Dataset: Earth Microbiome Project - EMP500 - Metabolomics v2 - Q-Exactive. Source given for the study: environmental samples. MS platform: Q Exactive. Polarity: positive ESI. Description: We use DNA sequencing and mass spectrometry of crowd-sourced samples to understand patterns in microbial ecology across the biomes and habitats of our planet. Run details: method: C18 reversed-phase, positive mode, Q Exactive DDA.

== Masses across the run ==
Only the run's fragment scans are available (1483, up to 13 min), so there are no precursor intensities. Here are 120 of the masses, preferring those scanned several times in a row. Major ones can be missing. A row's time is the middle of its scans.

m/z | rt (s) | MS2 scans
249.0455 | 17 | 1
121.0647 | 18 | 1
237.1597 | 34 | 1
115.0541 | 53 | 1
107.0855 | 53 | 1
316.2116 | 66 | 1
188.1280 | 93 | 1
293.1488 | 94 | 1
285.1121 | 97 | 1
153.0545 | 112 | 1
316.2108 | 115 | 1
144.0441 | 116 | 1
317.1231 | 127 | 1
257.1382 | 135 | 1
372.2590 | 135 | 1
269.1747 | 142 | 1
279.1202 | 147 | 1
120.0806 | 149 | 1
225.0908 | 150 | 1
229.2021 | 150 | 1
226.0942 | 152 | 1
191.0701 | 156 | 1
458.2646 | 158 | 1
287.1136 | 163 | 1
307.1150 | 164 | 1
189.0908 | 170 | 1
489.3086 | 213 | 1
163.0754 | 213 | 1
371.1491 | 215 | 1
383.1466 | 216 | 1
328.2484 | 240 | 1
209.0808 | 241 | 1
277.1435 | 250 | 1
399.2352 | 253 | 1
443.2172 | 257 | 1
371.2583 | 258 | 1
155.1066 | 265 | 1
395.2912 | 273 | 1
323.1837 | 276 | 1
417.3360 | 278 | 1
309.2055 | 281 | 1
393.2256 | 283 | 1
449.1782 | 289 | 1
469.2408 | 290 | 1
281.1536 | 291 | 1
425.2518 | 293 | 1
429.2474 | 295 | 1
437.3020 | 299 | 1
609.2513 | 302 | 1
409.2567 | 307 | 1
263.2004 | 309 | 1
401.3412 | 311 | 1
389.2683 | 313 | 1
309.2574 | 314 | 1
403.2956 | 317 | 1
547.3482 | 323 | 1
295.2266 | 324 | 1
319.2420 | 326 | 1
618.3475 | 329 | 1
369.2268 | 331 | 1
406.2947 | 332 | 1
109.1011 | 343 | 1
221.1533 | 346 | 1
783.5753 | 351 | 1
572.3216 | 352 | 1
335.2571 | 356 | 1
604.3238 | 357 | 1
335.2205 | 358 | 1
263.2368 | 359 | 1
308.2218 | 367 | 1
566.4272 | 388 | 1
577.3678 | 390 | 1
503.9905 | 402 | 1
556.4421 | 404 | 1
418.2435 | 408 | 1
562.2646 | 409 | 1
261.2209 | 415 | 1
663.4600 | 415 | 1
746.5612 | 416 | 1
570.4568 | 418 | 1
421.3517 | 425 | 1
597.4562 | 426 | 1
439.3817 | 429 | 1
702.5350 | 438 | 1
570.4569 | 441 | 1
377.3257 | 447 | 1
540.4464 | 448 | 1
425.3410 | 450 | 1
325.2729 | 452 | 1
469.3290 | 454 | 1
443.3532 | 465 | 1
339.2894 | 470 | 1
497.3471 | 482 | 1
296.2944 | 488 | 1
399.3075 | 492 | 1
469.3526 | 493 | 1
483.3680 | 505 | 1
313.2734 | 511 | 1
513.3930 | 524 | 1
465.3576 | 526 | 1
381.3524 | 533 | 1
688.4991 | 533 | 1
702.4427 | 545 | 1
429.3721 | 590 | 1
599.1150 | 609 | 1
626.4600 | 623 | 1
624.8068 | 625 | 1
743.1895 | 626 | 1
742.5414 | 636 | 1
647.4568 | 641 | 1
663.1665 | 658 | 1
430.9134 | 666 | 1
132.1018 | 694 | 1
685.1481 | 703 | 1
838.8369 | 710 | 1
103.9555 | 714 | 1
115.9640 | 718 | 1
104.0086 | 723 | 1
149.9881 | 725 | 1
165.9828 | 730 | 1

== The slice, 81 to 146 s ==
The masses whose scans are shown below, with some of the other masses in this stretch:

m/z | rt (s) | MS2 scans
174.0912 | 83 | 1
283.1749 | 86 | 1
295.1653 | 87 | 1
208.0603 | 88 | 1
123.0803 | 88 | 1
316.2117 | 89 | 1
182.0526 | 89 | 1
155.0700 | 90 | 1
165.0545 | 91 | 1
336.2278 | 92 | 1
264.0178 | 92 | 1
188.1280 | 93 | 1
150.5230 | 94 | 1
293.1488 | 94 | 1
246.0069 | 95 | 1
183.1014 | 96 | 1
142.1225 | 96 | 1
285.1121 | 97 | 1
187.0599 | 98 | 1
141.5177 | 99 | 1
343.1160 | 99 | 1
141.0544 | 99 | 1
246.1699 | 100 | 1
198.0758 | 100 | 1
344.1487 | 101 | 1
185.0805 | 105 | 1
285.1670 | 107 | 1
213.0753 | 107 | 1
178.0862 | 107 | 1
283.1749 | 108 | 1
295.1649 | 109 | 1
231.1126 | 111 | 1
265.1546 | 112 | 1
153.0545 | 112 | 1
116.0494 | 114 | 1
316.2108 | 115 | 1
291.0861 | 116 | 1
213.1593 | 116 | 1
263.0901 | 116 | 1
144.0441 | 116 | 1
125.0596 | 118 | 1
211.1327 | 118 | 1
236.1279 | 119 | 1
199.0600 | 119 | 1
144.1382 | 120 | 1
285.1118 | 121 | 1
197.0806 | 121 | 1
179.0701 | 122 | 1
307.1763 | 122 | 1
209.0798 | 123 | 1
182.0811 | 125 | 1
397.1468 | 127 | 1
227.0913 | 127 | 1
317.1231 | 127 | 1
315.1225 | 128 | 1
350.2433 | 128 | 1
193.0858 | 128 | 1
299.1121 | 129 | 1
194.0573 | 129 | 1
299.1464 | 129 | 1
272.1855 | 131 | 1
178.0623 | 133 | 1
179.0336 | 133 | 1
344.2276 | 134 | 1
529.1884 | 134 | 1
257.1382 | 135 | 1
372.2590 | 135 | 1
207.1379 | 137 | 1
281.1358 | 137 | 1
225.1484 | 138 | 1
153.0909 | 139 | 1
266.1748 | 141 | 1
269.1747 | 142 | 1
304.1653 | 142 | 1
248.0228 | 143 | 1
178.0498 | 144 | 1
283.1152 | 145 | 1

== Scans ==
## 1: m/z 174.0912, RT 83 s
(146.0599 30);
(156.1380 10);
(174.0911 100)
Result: Likely formula C11H11NO ([M+H]+, ion C11H12NO+). Estimated probability 0.91.
Peak assignments: 174.0911 C11H12NO+ (precursor); 146.0599 C9H8NO+ loss of C2H4

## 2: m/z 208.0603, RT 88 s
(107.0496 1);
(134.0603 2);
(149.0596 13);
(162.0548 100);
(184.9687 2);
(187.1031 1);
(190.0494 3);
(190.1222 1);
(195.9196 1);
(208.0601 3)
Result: Likely formula C10H9NO4 ([M+H]+, ion C10H10NO4+). Estimated probability 0.89.
Peak assignments: 208.0601 C10H10NO4+ (precursor); 162.0548 C9H8NO2+ loss of CH2O2; 149.0596 C9H9O2+ loss of CHNO2

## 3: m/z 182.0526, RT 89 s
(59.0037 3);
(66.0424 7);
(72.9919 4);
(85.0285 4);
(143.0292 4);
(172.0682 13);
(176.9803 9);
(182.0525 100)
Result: Best ion formula, uncertain: C9H9O4+. The selected precursor is its M+1 isotope peak.

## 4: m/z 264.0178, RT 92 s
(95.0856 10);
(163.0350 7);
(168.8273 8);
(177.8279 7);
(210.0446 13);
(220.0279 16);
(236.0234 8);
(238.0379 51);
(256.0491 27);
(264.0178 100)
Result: Reads as metal adduct ion. Estimated probability 0.68.

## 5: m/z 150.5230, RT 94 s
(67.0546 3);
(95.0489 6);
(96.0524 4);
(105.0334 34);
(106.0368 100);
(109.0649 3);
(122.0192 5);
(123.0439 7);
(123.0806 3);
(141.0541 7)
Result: Not annotated.

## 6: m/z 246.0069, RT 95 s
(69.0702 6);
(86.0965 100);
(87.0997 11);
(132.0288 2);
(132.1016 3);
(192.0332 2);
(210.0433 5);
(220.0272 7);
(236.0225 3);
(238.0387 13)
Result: Unassigned.

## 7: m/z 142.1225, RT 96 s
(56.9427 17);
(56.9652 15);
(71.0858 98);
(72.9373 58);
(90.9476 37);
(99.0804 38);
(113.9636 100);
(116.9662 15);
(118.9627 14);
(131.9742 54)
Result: Best ion formula, uncertain: C8H16NO+. Possibly formed in the source. Some main peaks are unassigned, so the spectrum may be mixed.

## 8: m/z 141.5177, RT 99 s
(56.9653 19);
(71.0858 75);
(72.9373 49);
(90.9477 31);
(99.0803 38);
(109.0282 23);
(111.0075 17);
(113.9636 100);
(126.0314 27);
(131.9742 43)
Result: Not annotated.

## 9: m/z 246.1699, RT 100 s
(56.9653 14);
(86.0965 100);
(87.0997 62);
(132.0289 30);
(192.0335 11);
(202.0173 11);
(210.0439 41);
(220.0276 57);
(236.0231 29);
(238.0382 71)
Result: Best ion formula, uncertain: C12H24NO4+. Some main peaks are unassigned, so the spectrum may be mixed.

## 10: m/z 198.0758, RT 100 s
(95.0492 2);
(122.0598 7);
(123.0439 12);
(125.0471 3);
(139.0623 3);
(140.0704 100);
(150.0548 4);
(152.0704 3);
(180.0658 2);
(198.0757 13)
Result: Likely formula C9H11NO4 ([M+H]+, ion C9H12NO4+). Estimated probability 1.00.
Peak assignments: 198.0757 C9H12NO4+ (precursor); 140.0704 C7H10NO2+ loss of C2H2O2; 123.0439 C7H7O2+ loss of C2H5NO2; 122.0598 C7H8NO+ loss of C2H4O3
Chance of each structure for C9H11NO4 [M+H]+: 2-hydroxy-N-(2-hydroxy-4-methoxyphenyl)acetamide, COc1ccc(NC(=O)CO)c(O)c1, p=0.17; COc1ccc(O)c(NC(=O)CO)c1 (in silico), p=0.03; other, p=0.80

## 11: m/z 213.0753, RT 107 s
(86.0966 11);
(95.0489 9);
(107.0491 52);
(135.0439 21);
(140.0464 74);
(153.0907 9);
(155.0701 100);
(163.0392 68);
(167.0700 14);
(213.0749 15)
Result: Formula C10H12O5 ([M+H]+), rings plus double bonds: 5. No structure assigned.
Peak assignments: 213.0749 C10H13O5+ (precursor); 167.0700 C9H11O3+ loss of CH2O2; 163.0392 C9H7O3+; 155.0701 C8H11O3+ loss of C2H2O2; 140.0464 C7H8O3+•; 135.0439 C8H7O2+ loss of C2H6O3; 107.0491 C7H7O+ loss of C3H6O4; 95.0489 C6H7O+ loss of C4H6O4

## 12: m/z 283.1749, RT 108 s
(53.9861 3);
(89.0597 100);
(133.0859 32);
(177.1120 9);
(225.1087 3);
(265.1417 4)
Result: [M+H]+ of C12H26O7, probably Hexaethylene glycol, OCCOCCOCCOCCOCCOCCO. Estimated probability 0.82. Class: Organooxygen compounds.
Peak assignments: 177.1120 C8H17O4+ from *CCOCCOCCOCCO; 133.0859 C6H13O3+ from *CCOCCOCCO; 89.0597 C4H9O2+ from *CCOCCO
Chance of each structure for C12H26O7 [M+H]+: Hexaethylene glycol, OCCOCCOCCOCCOCCOCCO, p=0.82; other, p=0.18

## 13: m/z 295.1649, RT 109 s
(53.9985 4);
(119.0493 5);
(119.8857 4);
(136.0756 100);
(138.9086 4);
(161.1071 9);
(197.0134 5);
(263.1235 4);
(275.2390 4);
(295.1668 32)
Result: Likely formula C15H22N2O4 ([M+H]+, ion C15H23N2O4+). Estimated probability 0.81.
Peak assignments: 295.1668 C15H23N2O4+ (precursor); 161.1071 C10H13N2+ loss of C5H10O4; 136.0756 C8H10NO+ loss of C7H13NO3; 119.0493 C8H7O+ loss of C7H16N2O3
Chance of each structure for C15H22N2O4 [M+H]+: H-Tyr-Leu-OH, CC(C)CC(NC(=O)C(N)Cc1ccc(O)cc1)C(=O)O, p=0.17; H-Tyr-Ile-OH, CCC(C)C(NC(=O)C(N)Cc1ccc(O)cc1)C(=O)O, p=0.07; other, p=0.76

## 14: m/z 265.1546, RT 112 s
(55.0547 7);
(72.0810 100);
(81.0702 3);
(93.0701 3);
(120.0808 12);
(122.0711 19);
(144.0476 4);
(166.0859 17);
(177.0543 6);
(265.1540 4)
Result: [M+H]+ of C14H20N2O3; probably Valylphenylalanine, CC(C)C(N)C(=O)NC(Cc1ccccc1)C(=O)O or a near isomer. Estimated probability 0.75. Class: Carboxylic acids and derivatives.
Peak assignments: 265.1540 C14H21N2O3+ (precursor); 177.0543 C10H9O3+ loss of C4H12N2; 166.0859 C9H12NO2+ loss of C5H9NO; 120.0808 C8H10N+ loss of C6H11NO3; 72.0810 C4H10N+ loss of C10H11NO3; 55.0547 C4H7+

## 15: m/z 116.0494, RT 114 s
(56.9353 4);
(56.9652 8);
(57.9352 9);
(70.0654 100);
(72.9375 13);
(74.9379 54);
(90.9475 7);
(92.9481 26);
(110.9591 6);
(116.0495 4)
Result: Ion formula C8H6N+; adduct and structure open. Another ion of the same compound would help confirm this. Some main peaks are unassigned, so the spectrum may be mixed.

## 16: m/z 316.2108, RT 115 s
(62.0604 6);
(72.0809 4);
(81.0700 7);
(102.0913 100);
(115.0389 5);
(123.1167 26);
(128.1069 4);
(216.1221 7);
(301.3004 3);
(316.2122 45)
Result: Likely formula C16H29NO5 ([M+H]+, ion C16H30NO5+). Estimated probability 0.88. Class: Fatty Acyls.
Peak assignments: 316.2122 C16H30NO5+ (precursor); 216.1221 C10H18NO4+ loss of C6H12O; 128.1069 C7H14NO+ loss of C9H16O4; 123.1167 C9H15+ loss of C7H15NO5; 115.0389 C5H7O3+; 102.0913 C5H12NO+; 81.0700 C6H9+; 62.0604 C2H8NO+
Chance of each structure for C16H29NO5 [M+H]+: COC(=O)CCC(=O)OCCN1C(C)(C)CC(O)CC1(C)C, p=0.11; CC1(C)CC(OC(=O)CCCC(=O)O)CC(C)(C)N1CCO (in silico), p=0.03; COC(=O)CCC(=O)OC1CC(C)(C)N(CCO)C(C)(C)C1 (in silico), p=0.03; other, p=0.83

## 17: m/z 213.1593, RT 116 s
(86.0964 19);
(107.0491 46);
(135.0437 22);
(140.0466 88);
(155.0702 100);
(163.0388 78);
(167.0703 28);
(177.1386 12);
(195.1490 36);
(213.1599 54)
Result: Likely formula C11H20N2O2 ([M+H]+, ion C11H21N2O2+). Some main peaks are unassigned, so the spectrum may be mixed.

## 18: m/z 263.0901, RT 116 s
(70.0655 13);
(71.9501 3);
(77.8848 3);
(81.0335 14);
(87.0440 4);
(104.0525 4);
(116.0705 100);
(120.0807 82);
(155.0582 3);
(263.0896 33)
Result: By mass alone: 120.0807 C8H10N+, 116.0705 C5H10NO2+, 81.0335 C5H5O+, 70.0655 C4H8N+. Commonly read as 120.0807 (phenylalanine immonium), though other structures fit.

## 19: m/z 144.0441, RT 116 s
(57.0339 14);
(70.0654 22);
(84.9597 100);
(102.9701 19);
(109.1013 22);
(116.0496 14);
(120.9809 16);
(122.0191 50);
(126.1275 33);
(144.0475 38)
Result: Best ion formula, uncertain: C9H6NO+. A better scan would help confirm this.

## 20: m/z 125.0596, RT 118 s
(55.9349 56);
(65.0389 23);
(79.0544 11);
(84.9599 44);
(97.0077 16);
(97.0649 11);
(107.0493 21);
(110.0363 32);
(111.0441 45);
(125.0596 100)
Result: Ion formula C7H9O2+; adduct and structure open. Possibly formed in the source. Estimated probability 1.00.
Peak assignments: 125.0596 C7H9O2+ (precursor); 111.0441 C6H7O2+ loss of CH2; 110.0363 C6H6O2+•; 107.0493 C7H7O+ loss of H2O; 97.0649 C6H9O+ loss of CO; 79.0544 C6H7+ loss of CH2O2; 65.0389 C5H5+ loss of C2H4O2

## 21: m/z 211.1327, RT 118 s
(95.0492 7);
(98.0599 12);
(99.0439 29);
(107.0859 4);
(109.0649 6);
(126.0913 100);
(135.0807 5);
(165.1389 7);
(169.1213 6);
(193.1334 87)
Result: Best ion formula, uncertain: C12H19O3+. A better scan would help confirm this. Some main peaks are unassigned, so the spectrum may be mixed.

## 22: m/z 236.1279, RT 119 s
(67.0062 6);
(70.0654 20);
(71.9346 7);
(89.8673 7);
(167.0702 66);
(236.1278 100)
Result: Likely formula C13H17NO3 ([M+H]+, ion C13H18NO3+). Estimated probability 0.88.
Peak assignments: 236.1278 C13H18NO3+ (precursor); 167.0702 C9H11O3+ loss of C4H7N; 70.0654 C4H8N+ loss of C9H10O3
Chance of each structure for C13H17NO3 [M+H]+: 2-[(6-methoxy-1,3-benzodioxol-4-yl)methyl]pyrrolidine, COc1cc(CC2CCCN2)c2c(c1)OCO2, p=0.10; CCCc1oc(C(=O)O)cc1CN1CC=CC1 (in silico), p=0.09; CCCc1oc(C(=O)O)cc1CN1C=CCC1 (in silico), p=0.03; other, p=0.78

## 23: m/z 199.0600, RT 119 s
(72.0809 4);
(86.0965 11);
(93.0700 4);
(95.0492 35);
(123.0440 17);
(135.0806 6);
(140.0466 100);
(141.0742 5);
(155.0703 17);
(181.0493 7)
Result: Precursor loses CO2 to 155.0703. By mass alone: 155.0703 C8H11O3+, 123.0440 C7H7O2+, 95.0492 C6H7O+.

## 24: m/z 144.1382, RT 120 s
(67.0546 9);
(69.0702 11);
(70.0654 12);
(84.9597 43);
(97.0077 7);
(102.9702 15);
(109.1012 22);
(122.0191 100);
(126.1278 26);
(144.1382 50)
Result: Likely formula C8H17NO ([M+H]+, ion C8H18NO+).

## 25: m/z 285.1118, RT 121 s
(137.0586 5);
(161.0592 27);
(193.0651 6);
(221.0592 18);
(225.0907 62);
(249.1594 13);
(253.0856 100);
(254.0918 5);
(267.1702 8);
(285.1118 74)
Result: [M+H-H2O]+ of C17H18O5; a weak lead is guaiacyl chalcone, COc1cc(C=CC(O)c2ccc(O)c(OC)c2)ccc1O or something close to it. Estimated probability 0.51.
Peak assignments: 285.1118 C17H17O4+ (precursor); 253.0856 C16H13O3+ loss of CH4O; 225.0907 C15H13O2+ loss of C2H4O2; 221.0592 C15H9O2+; 193.0651 C14H9O+ loss of C3H8O3; 161.0592 C10H9O2+ loss of C7H8O2
Chance of each structure: guaiacyl chalcone, COc1cc(C=CC(O)c2ccc(O)c(OC)c2)ccc1O as [M+H-H2O]+, p=0.48; COc1cc(C=C=Cc2ccc(O)c(OC)c2)ccc1O as [M+H]+, p=0.04; other, p=0.48

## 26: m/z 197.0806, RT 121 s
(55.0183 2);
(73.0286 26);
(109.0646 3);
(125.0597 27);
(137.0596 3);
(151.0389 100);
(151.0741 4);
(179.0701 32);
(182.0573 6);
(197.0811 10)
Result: [M+H]+ of C10H12O4; best candidate, uncertain: beta-Hydroxypropiovanillone, COc1cc(C(=O)CCO)ccc1O. Estimated probability 0.58. Class: Organooxygen compounds.
Peak assignments: 197.0811 C10H13O4+ (precursor); 179.0701 C10H11O3+ loss of H2O; 151.0389 C8H7O3+ loss of C2H6O; 125.0597 C7H9O2+ loss of C3H4O2; 73.0286 C3H5O2+ loss of C7H8O2
Chance of each structure for C10H12O4 [M+H]+: beta-Hydroxypropiovanillone, COc1cc(C(=O)CCO)ccc1O, p=0.58; 3-hydroxy-1-(3-hydroxy-4-methoxyphenyl)propan-1-one, COc1ccc(C(=O)CCO)cc1O, p=0.03; other, p=0.39

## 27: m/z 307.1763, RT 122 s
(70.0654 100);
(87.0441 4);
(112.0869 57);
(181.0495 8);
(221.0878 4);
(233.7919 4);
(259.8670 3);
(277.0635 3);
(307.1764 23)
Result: Likely formula C15H22N4O3 ([M+H]+, ion C15H23N4O3+). Estimated probability 0.79.
Peak assignments: 307.1764 C15H23N4O3+ (precursor); 112.0869 C5H10N3+ loss of C10H13NO3; 70.0654 C4H8N+

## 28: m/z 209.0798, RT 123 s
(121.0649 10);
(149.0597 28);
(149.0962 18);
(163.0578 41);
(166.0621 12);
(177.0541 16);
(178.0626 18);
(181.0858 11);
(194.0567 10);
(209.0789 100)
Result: Precursor loses CO to 181.0858, CH4O to 177.0541, C2H4O2 to 149.0597. By mass alone: 149.0962 C10H13O+, 121.0649 C8H9O+.

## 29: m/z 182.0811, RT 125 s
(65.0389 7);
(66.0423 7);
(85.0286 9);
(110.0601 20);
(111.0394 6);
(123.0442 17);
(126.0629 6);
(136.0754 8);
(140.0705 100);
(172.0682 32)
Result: Likely formula C9H11NO3 ([M+H]+, ion C9H12NO3+). Estimated probability 0.86.
Peak assignments: 140.0705 C7H10NO2+ loss of C2H2O; 136.0754 C8H10NO+ loss of CH2O2; 123.0442 C7H7O2+ loss of C2H5NO; 110.0601 C6H8NO+ loss of C3H4O2; 85.0286 C4H5O2+ loss of C5H7NO; 65.0389 C5H5+ loss of C4H7NO3

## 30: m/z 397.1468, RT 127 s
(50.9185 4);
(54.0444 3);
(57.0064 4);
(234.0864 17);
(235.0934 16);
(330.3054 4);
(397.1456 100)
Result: Best ion formula, uncertain: C17H26NaO9+. Estimated probability 0.80.
Peak assignments: 397.1456 C17H26NaO9+ (precursor); 235.0934 C11H16NaO4+ loss of C6H10O5; 234.0864 C11H15NaO4+•
Chance of each structure for C17H26O9 [M+Na]+: Dihydrosyringin, COc1cc(CCCO)cc(OC)c1OC1OC(CO)C(O)C(O)C1O, p=0.22; CCC(O)c1cc(OC)c(OC2OC(CO)C(O)C(O)C2O)c(OC)c1, p=0.17; COc1cc(CCCO)cc(CO)c1OC1OC(CO)C(O)C(O)C1O, p=0.05; other, p=0.56

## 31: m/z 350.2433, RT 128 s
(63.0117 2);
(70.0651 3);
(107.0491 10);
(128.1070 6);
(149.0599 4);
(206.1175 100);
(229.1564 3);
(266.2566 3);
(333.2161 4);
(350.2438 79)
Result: Likely formula C19H31N3O3 ([M+H]+, ion C19H32N3O3+). Estimated probability 0.75.
Peak assignments: 350.2438 C19H32N3O3+ (precursor); 206.1175 C12H16NO2+ loss of C7H16N2O; 149.0599 C9H9O2+; 128.1070 C7H14NO+; 107.0491 C7H7O+
Chance of each structure for C19H31N3O3 [M+H]+: CCC(=O)NCCCCNCCCNC(=O)CCc1ccc(O)cc1 (in silico), p=0.17; other, p=0.83

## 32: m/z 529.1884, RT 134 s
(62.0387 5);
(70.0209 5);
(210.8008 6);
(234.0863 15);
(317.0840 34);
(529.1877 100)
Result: Best ion formula, uncertain: C22H34NaO13+. Estimated probability 0.88.
Peak assignments: 529.1877 C22H34NaO13+ (precursor); 317.0840 C11H18NaO9+; 234.0863 C11H15NaO4+•

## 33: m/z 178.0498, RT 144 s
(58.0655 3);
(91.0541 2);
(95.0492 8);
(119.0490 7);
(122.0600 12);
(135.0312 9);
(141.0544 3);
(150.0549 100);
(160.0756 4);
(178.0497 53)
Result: Ion formula C9H8NO3+; adduct and structure open. Estimated probability 1.00.
Peak assignments: 178.0497 C9H8NO3+ (precursor); 150.0549 C8H8NO2+ loss of CO; 122.0600 C7H8NO+ loss of C2O2; 119.0490 C8H7O+ loss of CHNO2; 95.0492 C6H7O+ loss of C3HNO2

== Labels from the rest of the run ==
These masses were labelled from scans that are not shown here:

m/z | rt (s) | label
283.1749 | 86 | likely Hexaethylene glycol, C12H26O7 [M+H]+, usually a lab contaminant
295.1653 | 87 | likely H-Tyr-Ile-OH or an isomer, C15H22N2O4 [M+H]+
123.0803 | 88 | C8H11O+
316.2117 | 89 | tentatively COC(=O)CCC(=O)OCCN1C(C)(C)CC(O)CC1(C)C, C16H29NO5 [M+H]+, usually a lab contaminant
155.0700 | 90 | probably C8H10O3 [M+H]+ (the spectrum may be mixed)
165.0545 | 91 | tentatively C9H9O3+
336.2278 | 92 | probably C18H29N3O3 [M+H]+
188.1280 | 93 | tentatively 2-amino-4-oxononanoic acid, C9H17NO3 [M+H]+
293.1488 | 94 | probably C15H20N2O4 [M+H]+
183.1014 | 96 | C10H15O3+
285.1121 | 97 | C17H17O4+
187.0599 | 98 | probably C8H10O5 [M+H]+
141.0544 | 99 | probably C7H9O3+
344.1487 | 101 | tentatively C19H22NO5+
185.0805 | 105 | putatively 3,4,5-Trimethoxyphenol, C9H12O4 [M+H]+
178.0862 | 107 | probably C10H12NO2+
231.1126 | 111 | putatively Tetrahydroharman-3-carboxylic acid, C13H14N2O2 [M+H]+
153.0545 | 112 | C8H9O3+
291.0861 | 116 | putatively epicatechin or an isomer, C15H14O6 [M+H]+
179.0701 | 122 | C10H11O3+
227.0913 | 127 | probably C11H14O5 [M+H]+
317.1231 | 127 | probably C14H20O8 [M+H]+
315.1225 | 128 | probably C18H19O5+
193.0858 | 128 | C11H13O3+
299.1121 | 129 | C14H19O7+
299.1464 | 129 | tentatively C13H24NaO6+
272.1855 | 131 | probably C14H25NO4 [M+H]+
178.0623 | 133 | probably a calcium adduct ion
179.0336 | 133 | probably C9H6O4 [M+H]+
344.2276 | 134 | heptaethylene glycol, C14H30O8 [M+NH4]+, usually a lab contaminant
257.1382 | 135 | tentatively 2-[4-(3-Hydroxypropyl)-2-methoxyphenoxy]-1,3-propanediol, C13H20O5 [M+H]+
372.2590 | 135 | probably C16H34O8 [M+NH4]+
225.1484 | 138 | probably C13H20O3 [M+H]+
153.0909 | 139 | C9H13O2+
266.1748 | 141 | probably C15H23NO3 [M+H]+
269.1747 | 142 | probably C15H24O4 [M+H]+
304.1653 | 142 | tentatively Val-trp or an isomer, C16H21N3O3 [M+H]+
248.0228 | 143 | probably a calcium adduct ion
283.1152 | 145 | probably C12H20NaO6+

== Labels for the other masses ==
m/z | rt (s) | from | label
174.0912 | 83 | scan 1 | probably C11H11NO [M+H]+
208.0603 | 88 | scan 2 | probably C10H9NO4 [M+H]+
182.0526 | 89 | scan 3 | perhaps an isotope peak of C9H9O4+
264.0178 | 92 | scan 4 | probably a metal adduct ion
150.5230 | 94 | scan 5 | unknown
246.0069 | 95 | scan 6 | unknown
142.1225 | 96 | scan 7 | tentatively C8H16NO+ (the spectrum may be mixed)
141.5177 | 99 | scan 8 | unknown
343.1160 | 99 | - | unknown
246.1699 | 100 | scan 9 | tentatively C12H24NO4+ (the spectrum may be mixed)
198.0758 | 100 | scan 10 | probably C9H11NO4 [M+H]+
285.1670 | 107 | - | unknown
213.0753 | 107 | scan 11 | probably C10H12O5 [M+H]+
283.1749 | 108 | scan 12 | likely Hexaethylene glycol, C12H26O7 [M+H]+, usually a lab contaminant
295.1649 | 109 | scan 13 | probably C15H22N2O4 [M+H]+
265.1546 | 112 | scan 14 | likely Valylphenylalanine or an isomer, C14H20N2O3 [M+H]+
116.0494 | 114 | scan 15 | probably C8H6N+ (the spectrum may be mixed)
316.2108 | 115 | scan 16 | probably C16H29NO5 [M+H]+
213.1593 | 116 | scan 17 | probably C11H20N2O2 [M+H]+ (the spectrum may be mixed)
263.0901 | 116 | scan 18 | unknown
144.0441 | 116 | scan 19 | tentatively C9H6NO+
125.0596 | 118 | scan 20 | C7H9O2+
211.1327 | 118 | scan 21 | tentatively C12H19O3+ (the spectrum may be mixed)
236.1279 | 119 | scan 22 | probably C13H17NO3 [M+H]+
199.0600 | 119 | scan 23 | unknown
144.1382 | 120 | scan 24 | probably C8H17NO [M+H]+
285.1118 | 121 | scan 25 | tentatively guaiacyl chalcone or an isomer, C17H18O5 [M+H-H2O]+
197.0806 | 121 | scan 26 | tentatively beta-Hydroxypropiovanillone, C10H12O4 [M+H]+
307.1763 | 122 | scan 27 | probably C15H22N4O3 [M+H]+
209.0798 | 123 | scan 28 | unknown
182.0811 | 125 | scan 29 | probably C9H11NO3 [M+H]+
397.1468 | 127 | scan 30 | tentatively C17H26NaO9+
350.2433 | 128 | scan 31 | probably C19H31N3O3 [M+H]+
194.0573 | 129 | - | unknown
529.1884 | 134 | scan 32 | tentatively C22H34NaO13+
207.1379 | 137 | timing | probably [M+H-H2O]+ of the molecule that gives 225.1484 (C13H20O3)
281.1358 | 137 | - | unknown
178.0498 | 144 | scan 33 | C9H8NO3+

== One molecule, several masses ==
- At 138 s, 2 masses probably come from one molecule, C13H20O3: 225.1484 [M+H]+ and 207.1379 [M+H-H2O]+.